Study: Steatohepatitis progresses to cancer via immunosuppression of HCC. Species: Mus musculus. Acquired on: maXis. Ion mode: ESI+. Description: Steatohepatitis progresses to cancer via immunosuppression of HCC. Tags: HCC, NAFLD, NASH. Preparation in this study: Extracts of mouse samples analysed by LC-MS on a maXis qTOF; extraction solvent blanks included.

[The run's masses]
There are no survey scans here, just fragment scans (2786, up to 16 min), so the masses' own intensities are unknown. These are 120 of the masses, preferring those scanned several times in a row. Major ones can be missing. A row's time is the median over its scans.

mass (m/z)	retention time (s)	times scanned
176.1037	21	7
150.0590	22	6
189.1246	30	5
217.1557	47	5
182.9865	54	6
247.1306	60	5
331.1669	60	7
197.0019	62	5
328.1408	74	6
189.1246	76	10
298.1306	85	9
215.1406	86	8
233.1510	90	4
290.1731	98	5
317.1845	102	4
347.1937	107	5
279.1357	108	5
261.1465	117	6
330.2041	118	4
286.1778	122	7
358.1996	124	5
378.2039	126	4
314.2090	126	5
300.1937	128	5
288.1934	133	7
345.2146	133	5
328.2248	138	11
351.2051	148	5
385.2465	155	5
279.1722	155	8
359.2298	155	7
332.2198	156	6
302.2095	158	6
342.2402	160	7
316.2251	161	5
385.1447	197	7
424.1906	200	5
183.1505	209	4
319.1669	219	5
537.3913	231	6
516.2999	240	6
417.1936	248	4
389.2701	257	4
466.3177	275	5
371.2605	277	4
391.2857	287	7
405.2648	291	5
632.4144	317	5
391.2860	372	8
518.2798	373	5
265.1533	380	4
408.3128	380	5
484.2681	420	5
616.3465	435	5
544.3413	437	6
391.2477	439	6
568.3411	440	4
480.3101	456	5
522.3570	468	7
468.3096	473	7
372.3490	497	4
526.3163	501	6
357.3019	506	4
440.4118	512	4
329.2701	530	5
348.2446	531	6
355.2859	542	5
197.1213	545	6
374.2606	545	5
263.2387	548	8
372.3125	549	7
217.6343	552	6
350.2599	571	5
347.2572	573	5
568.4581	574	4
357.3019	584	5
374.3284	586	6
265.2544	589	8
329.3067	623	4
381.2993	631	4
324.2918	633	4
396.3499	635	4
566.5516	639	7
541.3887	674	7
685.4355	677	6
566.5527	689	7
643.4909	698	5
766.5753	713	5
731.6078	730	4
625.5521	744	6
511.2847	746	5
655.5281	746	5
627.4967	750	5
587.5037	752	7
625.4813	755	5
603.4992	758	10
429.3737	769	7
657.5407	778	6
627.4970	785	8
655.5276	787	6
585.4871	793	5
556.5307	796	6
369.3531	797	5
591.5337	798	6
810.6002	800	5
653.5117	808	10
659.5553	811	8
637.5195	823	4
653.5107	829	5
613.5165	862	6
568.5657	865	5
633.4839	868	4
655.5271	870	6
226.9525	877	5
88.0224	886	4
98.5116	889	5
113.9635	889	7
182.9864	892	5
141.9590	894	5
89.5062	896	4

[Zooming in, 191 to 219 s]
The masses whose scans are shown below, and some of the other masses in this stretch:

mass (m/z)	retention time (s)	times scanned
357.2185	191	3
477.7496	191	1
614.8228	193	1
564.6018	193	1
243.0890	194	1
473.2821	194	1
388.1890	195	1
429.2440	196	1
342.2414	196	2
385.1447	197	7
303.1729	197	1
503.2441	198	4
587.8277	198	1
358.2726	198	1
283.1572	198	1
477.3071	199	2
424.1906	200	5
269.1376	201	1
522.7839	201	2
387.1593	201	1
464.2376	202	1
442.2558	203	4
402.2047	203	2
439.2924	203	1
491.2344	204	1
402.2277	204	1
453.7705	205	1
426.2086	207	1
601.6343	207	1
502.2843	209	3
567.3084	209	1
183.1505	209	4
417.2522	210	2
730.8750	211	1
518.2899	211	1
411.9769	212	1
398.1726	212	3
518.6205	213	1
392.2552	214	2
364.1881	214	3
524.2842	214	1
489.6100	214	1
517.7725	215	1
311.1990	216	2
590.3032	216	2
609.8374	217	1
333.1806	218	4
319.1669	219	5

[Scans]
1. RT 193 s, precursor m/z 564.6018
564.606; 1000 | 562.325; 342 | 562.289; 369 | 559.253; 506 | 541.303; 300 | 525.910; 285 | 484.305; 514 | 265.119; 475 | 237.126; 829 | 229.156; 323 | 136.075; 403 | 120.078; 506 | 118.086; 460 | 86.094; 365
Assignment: Fragments with one fitting formula: 118.086 C5H12NO2+. No confident formula. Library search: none.

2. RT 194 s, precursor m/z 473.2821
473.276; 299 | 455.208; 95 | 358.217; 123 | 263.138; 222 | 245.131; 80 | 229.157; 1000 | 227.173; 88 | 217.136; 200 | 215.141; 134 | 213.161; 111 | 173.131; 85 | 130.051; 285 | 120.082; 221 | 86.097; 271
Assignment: Likely formula C22H40N4O5S ([M+H]+, ion C22H41N4O5S+). This scan alone may not settle the call.
Annotated peaks:
  86.097 = C5H12N+
  120.082 = C8H10N+
  130.051 = C5H8NO3+
  173.131 = C13H17+
  213.161 = C11H21N2O2+
  215.141 = C10H19N2O3+
  263.138 = C14H19N2O3+
  473.276 = C22H41N4O5S+ precursor

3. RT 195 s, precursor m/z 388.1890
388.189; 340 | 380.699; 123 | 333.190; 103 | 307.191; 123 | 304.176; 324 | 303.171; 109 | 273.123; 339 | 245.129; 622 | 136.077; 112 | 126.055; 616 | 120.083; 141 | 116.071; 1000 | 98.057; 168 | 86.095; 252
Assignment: Likely formula C20H25N3O5 ([M+H]+, ion C20H26N3O5+). Class: Carboxylic acids and derivatives.
Chance of each structure for C20H25N3O5 [M+H]+:
  O=CN1CCCC1C(=O)NC(Cc1ccccc1)C(=O)N1CCCC1C(=O)O (in silico), p=20%
  not listed, p=80%
Annotated peaks:
  116.071 = C5H10NO2+
  126.055 = C6H8NO2+
  136.077 = C8H10NO+
  245.129 = C14H17N2O2+ (loss of C6H9NO3)
  273.123 = C15H17N2O3+ (loss of C5H9NO2)
  303.171 = C17H23N2O3+ (loss of C3H3NO2)
  388.189 = C20H26N3O5+ precursor

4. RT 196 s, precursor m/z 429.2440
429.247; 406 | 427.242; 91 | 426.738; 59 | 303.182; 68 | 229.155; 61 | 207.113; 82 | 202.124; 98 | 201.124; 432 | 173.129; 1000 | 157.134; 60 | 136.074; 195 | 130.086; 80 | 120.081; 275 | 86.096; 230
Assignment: Fragments with one fitting formula: 120.081 C8H10N+, 86.096 C5H12N+. Possible markers: 120.081 (phenylalanine immonium), 86.096 (leucine or isoleucine immonium). No confident formula. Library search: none.

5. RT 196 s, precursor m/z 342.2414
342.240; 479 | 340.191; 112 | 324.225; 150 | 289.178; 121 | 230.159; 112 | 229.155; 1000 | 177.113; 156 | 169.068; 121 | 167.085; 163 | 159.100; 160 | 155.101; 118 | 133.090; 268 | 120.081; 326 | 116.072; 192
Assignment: [M+H]+ of C17H31N3O4; probably diprotin A, CCC(C)C(N)C(=O)N1CCCC1C(=O)NC(C(=O)O)C(C)CC or a near isomer. Class: Carboxylic acids and derivatives. This scan alone may not settle the call.
Chance of each structure for C17H31N3O4 [M+H]+:
  diprotin A, CCC(C)C(N)C(=O)N1CCCC1C(=O)NC(C(=O)O)C(C)CC, p=29%
  Leu-Pro-Ile, CCC(C)C(NC(=O)C1CCCN1C(=O)C(N)CC(C)C)C(=O)O, p=6%
  Ile-Pro-Leu, CCC(C)C(N)C(=O)N1CCCC1C(=O)NC(CC(C)C)C(=O)O, p=3%
  Leu-Pro-Leu, CC(C)CC(N)C(=O)N1CCCC1C(=O)NC(CC(C)C)C(=O)O, p=3%
  not listed, p=59%
Annotated peaks:
  116.072 = C5H10NO2+
  120.081 = C8H10N+
  167.085 = C13H11+
  229.155 = C11H21N2O3+ (loss of C6H11NO)
  342.240 = C17H32N3O4+ precursor

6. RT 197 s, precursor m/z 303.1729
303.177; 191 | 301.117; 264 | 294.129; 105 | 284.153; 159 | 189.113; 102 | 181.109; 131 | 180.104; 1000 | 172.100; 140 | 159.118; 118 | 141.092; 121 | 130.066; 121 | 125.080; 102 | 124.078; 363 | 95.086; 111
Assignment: Likely formula C17H22N2O3 ([M+H]+, ion C17H23N2O3+). This scan alone may not settle the call.
Annotated peaks:
  95.086 = C7H11+
  130.066 = C9H8N+ (loss of C8H15NO3)
  141.092 = C8H13O2+ (loss of C9H10N2O)
  159.118 = C12H15+ (loss of C5H8N2O3)
  180.104 = C10H14NO2+ (loss of C7H9NO)

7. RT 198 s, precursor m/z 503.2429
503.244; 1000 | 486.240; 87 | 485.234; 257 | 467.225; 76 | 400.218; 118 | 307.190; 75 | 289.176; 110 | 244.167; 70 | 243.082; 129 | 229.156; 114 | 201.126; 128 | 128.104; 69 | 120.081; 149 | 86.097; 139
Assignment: Losses from the precursor: H2O to 485.234. Fragments with one fitting formula: 86.097 C5H12N+. Possible markers: 86.097 (leucine or isoleucine immonium). Ranked ion formulas (unconfirmed): C23H39N2O8S+, score 0.23; C26H35N2O8+, score 0.08. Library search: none.

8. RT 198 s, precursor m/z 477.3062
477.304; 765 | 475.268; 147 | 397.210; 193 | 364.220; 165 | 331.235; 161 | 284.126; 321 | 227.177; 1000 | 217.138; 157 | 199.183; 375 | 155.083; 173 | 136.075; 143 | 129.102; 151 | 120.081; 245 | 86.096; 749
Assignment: Likely formula C23H42N4O5 ([M+Na]+, ion C23H42N4NaO5+). Class: Polypeptides. Another ion of the same compound would help confirm this.
Annotated peaks:
  86.096 = C5H12N+
  120.081 = C8H10N+
  129.102 = C6H13N2O+
  136.075 = C8H10NO+
  199.183 = C11H23N2O+
  284.126 = C12H18N3O5+ (loss of C11H24NNa)
  364.220 = C17H31N3NaO4+ (loss of C6H11NO)
  477.304 = C23H42N4NaO5+ precursor

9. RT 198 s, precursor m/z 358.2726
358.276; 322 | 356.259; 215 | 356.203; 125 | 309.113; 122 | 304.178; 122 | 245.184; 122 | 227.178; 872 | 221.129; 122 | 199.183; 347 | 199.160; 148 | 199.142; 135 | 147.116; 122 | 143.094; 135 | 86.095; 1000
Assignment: The ion is C18H36N3O4+. This scan alone may not settle the call.

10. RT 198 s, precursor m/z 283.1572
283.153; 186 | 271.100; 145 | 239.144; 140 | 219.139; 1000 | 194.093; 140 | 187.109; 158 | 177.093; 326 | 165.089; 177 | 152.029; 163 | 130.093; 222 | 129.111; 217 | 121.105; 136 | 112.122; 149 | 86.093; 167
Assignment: The ion is C15H23O5+. This scan alone may not settle the call. Some main peaks are unassigned, so the spectrum may be mixed.

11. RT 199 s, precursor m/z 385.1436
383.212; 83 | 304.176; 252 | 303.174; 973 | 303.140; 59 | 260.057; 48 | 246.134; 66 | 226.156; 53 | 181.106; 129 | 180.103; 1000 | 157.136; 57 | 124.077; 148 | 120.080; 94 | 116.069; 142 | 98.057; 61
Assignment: Tentative composition C17H25N2O6S+. This scan alone may not settle the call.
Annotated peaks:
  120.080 = C8H10N+
  124.077 = C7H10NO+
  180.103 = C10H14NO2+
  260.057 = C10H14NO5S+ (loss of C7H11NO)
  303.140 = C13H23N2O4S+ (loss of C4H2O2)
  303.174 = C17H23N2O3+ (loss of H2O3S)

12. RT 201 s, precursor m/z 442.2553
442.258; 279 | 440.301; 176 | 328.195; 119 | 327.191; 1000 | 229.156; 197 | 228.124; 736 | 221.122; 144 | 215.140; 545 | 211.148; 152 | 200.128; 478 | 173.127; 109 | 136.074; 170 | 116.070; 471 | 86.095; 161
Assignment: Tentatively COC(=O)CCC(=O)NC(CC(C)C)C(=O)NC(C(=O)N1CCCC1C(=O)O)C(C)C or a related isomer (C21H35N3O7, [M+H]+). Class: Carboxylic acids and derivatives.
Chance of each structure for C21H35N3O7 [M+H]+:
  COC(=O)CCC(=O)NC(CC(C)C)C(=O)NC(C(=O)N1CCCC1C(=O)O)C(C)C, p=11%
  CC(C)CC(NC(=O)CCCC(=O)O)C(=O)NC(C(=O)N1CCCC1C(=O)O)C(C)C (in silico), p=3%
  not listed, p=86%
Annotated peaks:
  116.070 = C5H10NO2+
  200.128 = C10H18NO3+
  211.148 = C16H19+
  215.140 = C10H19N2O3+
  228.124 = C11H18NO4+
  229.156 = C11H21N2O3+
  327.191 = C16H27N2O5+ (loss of C5H9NO2)
  442.258 = C21H36N3O7+ precursor

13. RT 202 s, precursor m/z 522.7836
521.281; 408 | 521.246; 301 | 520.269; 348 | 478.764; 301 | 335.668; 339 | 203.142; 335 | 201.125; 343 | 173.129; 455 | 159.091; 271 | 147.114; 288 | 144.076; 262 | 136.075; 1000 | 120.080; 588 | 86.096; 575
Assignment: Fragments with one fitting formula: 144.076 C5H10N3O2+, 86.096 C5H12N+. Possible markers: 86.096 (leucine or isoleucine immonium). No confident formula. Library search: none.

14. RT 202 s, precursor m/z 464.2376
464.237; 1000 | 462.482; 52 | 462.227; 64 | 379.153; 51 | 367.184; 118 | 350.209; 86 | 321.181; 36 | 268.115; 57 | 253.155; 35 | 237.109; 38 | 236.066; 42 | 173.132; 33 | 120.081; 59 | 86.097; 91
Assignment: Comes out with scan 12, and the two masses fit one molecule, C21H35N3O7, as [M+H]+ there and [M+Na]+ here. Tentatively COC(=O)CCC(=O)NC(CC(C)C)C(=O)NC(C(=O)N1CCCC1C(=O)O)C(C)C or a related isomer (C21H35N3O7, [M+Na]+). Class: Carboxylic acids and derivatives. Another ion of the same compound would help confirm this.
Annotated peaks:
  86.097 = C5H12N+
  120.081 = C8H10N+
  464.237 = C21H35N3NaO7+ precursor

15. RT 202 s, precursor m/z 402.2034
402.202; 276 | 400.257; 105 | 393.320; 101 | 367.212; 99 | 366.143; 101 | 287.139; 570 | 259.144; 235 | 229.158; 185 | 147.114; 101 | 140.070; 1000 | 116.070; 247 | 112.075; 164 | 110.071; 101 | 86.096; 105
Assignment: Tentative composition C21H28N3O5+.
Chance of each structure for C21H27N3O5 [M+H]+:
  CC(=O)N1CCCC1C(=O)NC(Cc1ccccc1)C(=O)N1CCCC1C(=O)O (in silico), p=11%
  not listed, p=89%
Annotated peaks:
  86.096 = C5H12N+
  110.071 = C5H8N3+
  112.075 = C6H10NO+
  116.070 = C5H10NO2+
  140.070 = C7H10NO2+
  147.114 = C6H15N2O2+
  259.144 = C15H19N2O2+ (loss of C6H9NO3)
  287.139 = C16H19N2O3+ (loss of C5H9NO2)
  402.202 = C21H28N3O5+ precursor

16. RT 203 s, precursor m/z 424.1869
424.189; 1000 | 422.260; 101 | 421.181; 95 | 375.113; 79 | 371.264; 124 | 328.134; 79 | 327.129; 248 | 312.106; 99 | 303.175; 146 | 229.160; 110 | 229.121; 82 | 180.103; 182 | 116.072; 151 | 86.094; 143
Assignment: The ion is C21H27N3NaO5+. Another ion of the same compound would help confirm this.

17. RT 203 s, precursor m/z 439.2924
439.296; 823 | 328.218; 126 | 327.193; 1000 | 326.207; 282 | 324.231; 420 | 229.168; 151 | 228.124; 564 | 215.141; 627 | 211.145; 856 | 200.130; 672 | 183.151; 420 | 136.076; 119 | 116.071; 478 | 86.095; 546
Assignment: Likely formula C22H38N4O5 ([M+H]+, ion C22H39N4O5+). Class: Polypeptides.
Annotated peaks:
  86.095 = C5H12N+
  116.071 = C5H10NO2+
  136.076 = C8H10NO+
  183.151 = C10H19N2O+
  200.130 = C10H18NO3+
  211.145 = C11H19N2O2+
  215.141 = C10H19N2O3+
  228.124 = C11H18NO4+
  326.207 = C16H28N3O4+ (loss of C6H11NO)
  439.296 = C22H39N4O5+ precursor

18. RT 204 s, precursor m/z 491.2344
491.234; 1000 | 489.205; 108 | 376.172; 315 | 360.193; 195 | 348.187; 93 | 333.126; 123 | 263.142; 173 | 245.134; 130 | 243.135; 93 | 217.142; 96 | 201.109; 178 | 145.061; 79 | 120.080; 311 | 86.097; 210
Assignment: Tentative composition C24H35N4O5S+. This scan alone may not settle the call.
Annotated peaks:
  86.097 = C5H12N+
  120.080 = C8H10N+
  145.061 = C5H9N2O3+
  243.135 = C11H19N2O4+
  491.234 = C24H35N4O5S+ precursor

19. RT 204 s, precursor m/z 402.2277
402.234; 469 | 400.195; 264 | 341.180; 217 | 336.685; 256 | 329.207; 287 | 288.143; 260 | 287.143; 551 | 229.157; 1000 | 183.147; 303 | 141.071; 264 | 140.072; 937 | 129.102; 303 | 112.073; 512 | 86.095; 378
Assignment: Fragments with one fitting formula: 141.071 C11H9+, 140.072 C7H10NO2+, 86.095 C5H12N+. Possible markers: 86.095 (leucine or isoleucine immonium). No confident formula. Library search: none.

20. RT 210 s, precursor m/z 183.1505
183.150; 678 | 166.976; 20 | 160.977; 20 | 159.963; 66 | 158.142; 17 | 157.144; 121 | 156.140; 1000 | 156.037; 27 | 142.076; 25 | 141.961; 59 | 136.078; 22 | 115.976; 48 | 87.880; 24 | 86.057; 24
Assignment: Likely formula C10H18N2O ([M+H]+, ion C10H19N2O+). This scan alone may not settle the call.
Annotated peaks:
  156.140 = C9H18NO+ (loss of HCN)
  183.150 = C10H19N2O+ precursor

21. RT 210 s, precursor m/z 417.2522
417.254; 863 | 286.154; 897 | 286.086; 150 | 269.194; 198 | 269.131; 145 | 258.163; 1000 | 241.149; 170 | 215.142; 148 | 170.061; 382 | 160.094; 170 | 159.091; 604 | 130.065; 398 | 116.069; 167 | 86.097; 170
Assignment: Tentative composition C22H33N4O4+. This scan alone may not settle the call.
Chance of each structure for C22H32N4O4 [M+H]+:
  CC(C)CC(NC(=O)C(NC(=O)C(N)Cc1c[nH]c2ccccc12)C(C)C)C(=O)O, p=10%
  CCC(C)C(NC(=O)C(Cc1c[nH]c2ccccc12)NC(=O)C(N)C(C)C)C(=O)O, p=8%
  CCC(C)C(NC(=O)C(NC(=O)C(N)Cc1c[nH]c2ccccc12)C(C)C)C(=O)O, p=5%
  CC(C)CC(NC(=O)C(Cc1c[nH]c2ccccc12)NC(=O)C(N)C(C)C)C(=O)O, p=4%
  not listed, p=73%
Annotated peaks:
  86.097 = C5H12N+
  130.065 = C9H8N+
  159.091 = C10H11N2+
  170.061 = C11H8NO+
  286.154 = C16H20N3O2+ (loss of C6H13NO2)
  417.254 = C22H33N4O4+ precursor

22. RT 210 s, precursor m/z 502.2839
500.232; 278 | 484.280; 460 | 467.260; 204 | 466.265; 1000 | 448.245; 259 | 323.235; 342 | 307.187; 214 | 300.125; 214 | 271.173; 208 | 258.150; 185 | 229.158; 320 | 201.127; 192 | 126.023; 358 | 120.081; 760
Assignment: Tentative composition C25H44NO7S+.
Annotated peaks:
  120.081 = C8H10N+
  126.023 = C2H8NO3S+
  201.127 = C14H17O+
  229.158 = C16H21O+
  258.150 = C16H20NO2+
  271.173 = C15H27O2S+
  300.125 = C14H22NO4S+
  323.235 = C23H31O+
  466.265 = C25H40NO5S+ (loss of 2 H2O)

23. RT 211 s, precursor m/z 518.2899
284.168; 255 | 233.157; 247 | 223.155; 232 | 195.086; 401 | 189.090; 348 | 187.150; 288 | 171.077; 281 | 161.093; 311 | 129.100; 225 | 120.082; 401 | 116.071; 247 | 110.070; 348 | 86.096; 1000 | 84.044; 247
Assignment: Fragments with one fitting formula: 116.071 C5H10NO2+, 86.096 C5H12N+. Possible markers: 86.096 (leucine or isoleucine immonium). No confident formula. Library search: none.

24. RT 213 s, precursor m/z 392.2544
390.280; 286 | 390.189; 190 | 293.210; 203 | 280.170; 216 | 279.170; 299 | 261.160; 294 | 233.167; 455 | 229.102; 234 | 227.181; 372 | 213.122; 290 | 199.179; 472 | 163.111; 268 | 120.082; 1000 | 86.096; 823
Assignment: Tentatively Phe-Ile-Leu, CCC(C)C(NC(=O)C(N)Cc1ccccc1)C(=O)NC(CC(C)C)C(=O)O or a related isomer (C21H33N3O4, [M+H]+). This scan alone may not settle the call.
Annotated peaks:
  86.096 = C5H12N+
  120.082 = C8H10N+
  163.111 = C11H15O+
  199.179 = C11H23N2O+ (loss of C10H11NO3)
  213.122 = C10H17N2O3+ (loss of C11H17NO)
  227.181 = C17H23+ (loss of C4H11N3O4)
  233.167 = C14H21N2O+ (loss of C7H13NO3)
  261.160 = C15H21N2O2+ (loss of C6H13NO2)
  279.170 = C15H23N2O3+ (loss of C6H11NO)
  280.170 = C19H22NO+
  293.210 = C18H29O3+ (loss of C3H5N3O)

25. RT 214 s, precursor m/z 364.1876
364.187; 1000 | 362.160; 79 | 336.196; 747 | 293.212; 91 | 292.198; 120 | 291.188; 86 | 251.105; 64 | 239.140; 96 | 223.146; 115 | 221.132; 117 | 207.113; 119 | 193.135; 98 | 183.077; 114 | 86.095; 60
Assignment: The ion is C18H26N3O5+. This scan alone may not settle the call.
Annotated peaks:
  183.077 = C8H11N2O3+ (loss of C10H15NO2)
  193.135 = C11H17N2O+ (loss of C7H9NO4)
  207.113 = C11H15N2O2+ (loss of C7H11NO3)
  221.132 = C17H17+
  223.146 = C12H19N2O2+ (loss of C6H7NO3)
  239.140 = C12H19N2O3+ (loss of C6H7NO2)
  336.196 = C17H26N3O4+ (loss of CO)
  364.187 = C18H26N3O5+ precursor

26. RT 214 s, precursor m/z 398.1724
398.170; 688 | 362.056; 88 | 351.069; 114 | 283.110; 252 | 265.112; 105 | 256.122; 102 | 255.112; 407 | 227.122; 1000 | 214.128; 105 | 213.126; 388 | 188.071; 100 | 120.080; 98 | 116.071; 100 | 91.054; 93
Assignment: Likely formula C21H23N3O5 ([M+H]+, ion C21H24N3O5+). This scan alone may not settle the call.
Chance of each structure for C21H23N3O5 [M+H]+:
  O=C(Cc1c[nH]c2ccccc12)C(=O)N1CCCC1C(=O)N1CCCC1C(=O)O (in silico), p=15%
  not listed, p=85%
Annotated peaks:
  91.054 = C7H7+
  116.071 = C5H10NO2+
  120.080 = C8H10N+
  188.071 = C11H10NO2+
  255.112 = C15H15N2O2+ (loss of C6H9NO3)
  398.170 = C21H24N3O5+ precursor

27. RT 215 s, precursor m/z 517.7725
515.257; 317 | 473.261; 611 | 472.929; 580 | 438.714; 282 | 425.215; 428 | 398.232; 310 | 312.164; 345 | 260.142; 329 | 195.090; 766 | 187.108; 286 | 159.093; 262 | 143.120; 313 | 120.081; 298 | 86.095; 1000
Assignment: Fragments with one fitting formula: 120.081 C8H10N+, 86.095 C5H12N+. Possible markers: 120.081 (phenylalanine immonium), 86.095 (leucine or isoleucine immonium). No confident formula. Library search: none.

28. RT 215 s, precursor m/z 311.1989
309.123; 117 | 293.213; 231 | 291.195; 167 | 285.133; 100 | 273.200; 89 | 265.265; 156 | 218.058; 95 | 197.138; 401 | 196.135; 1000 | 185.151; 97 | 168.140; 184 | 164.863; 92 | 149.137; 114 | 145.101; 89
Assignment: Tentative composition C16H27N2O4+. This scan alone may not settle the call.

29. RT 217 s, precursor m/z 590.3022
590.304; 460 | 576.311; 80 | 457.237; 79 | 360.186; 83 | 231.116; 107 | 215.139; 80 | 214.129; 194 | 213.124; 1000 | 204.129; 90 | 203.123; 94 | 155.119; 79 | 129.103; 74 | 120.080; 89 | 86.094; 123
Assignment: Likely formula C29H43N5O6S ([M+H]+, ion C29H44N5O6S+). Class: Polypeptides. This scan alone may not settle the call.
Chance of each structure for C29H43N5O6S [M+H]+:
  CSCCC(NC(=O)C(N)C(C)C)C(=O)NC(Cc1ccccc1)C(=O)N1CCCC1C(=O)N1CCCC1C(=O)O (in silico), p=18%
  not listed, p=82%
Annotated peaks:
  120.080 = C8H10N+
  129.103 = C6H13N2O+
  155.119 = C8H15N2O+
  203.123 = C9H19N2OS+
  204.129 = C7H18N5S+
  213.124 = C10H17N2O3+
  215.139 = C10H19N2O3+
  590.304 = C29H44N5O6S+ precursor

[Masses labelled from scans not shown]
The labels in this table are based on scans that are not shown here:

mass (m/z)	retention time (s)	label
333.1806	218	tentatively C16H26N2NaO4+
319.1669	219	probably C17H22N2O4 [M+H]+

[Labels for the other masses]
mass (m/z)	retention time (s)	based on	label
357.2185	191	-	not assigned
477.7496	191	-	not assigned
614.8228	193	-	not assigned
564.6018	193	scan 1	not assigned
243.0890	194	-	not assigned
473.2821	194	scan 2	probably C22H40N4O5S [M+H]+
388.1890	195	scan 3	probably C20H25N3O5 [M+H]+
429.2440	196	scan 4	not assigned
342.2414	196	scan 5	likely diprotin A or an isomer, C17H31N3O4 [M+H]+
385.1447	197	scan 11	tentatively C17H25N2O6S+
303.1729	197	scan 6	probably C17H22N2O3 [M+H]+
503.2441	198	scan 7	not assigned
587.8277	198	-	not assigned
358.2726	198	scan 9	probably C18H36N3O4+
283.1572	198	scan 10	probably C15H23O5+ (the spectrum may be mixed)
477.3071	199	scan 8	probably C23H42N4O5 [M+Na]+
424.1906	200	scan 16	probably C21H27N3NaO5+
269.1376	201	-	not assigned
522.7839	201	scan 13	not assigned
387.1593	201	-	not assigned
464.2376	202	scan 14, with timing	probably [M+Na]+ of the molecule that gives 442.2558 (C21H35N3O7)
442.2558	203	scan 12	tentatively COC(=O)CCC(=O)NC(CC(C)C)C(=O)NC(C(=O)N1CCCC1C(=O)O)C(C)C or an isomer, C21H35N3O7 [M+H]+
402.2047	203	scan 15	tentatively C21H28N3O5+
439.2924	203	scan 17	probably C22H38N4O5 [M+H]+
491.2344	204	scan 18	tentatively C24H35N4O5S+
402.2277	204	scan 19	not assigned
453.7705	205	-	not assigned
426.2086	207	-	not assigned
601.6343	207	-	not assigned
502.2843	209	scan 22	tentatively C25H44NO7S+
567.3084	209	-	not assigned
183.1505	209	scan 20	probably C10H18N2O [M+H]+
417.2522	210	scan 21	tentatively C22H33N4O4+
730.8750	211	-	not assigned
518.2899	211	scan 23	not assigned
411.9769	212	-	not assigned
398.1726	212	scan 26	probably C21H23N3O5 [M+H]+
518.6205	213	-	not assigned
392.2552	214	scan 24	tentatively Phe-Ile-Leu or an isomer, C21H33N3O4 [M+H]+
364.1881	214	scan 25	probably C18H26N3O5+
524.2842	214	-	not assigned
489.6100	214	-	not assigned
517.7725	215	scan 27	not assigned
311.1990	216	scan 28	tentatively C16H27N2O4+
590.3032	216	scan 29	probably C29H43N5O6S [M+H]+
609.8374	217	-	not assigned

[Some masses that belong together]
- At 203 s, 2 masses probably come from one molecule, tentatively COC(=O)CCC(=O)NC(CC(C)C)C(=O)NC(C(=O)N1CCCC1C(=O)O)C(C)C or an isomer (C21H35N3O7): 442.2558 [M+H]+ and 464.2376 [M+Na]+.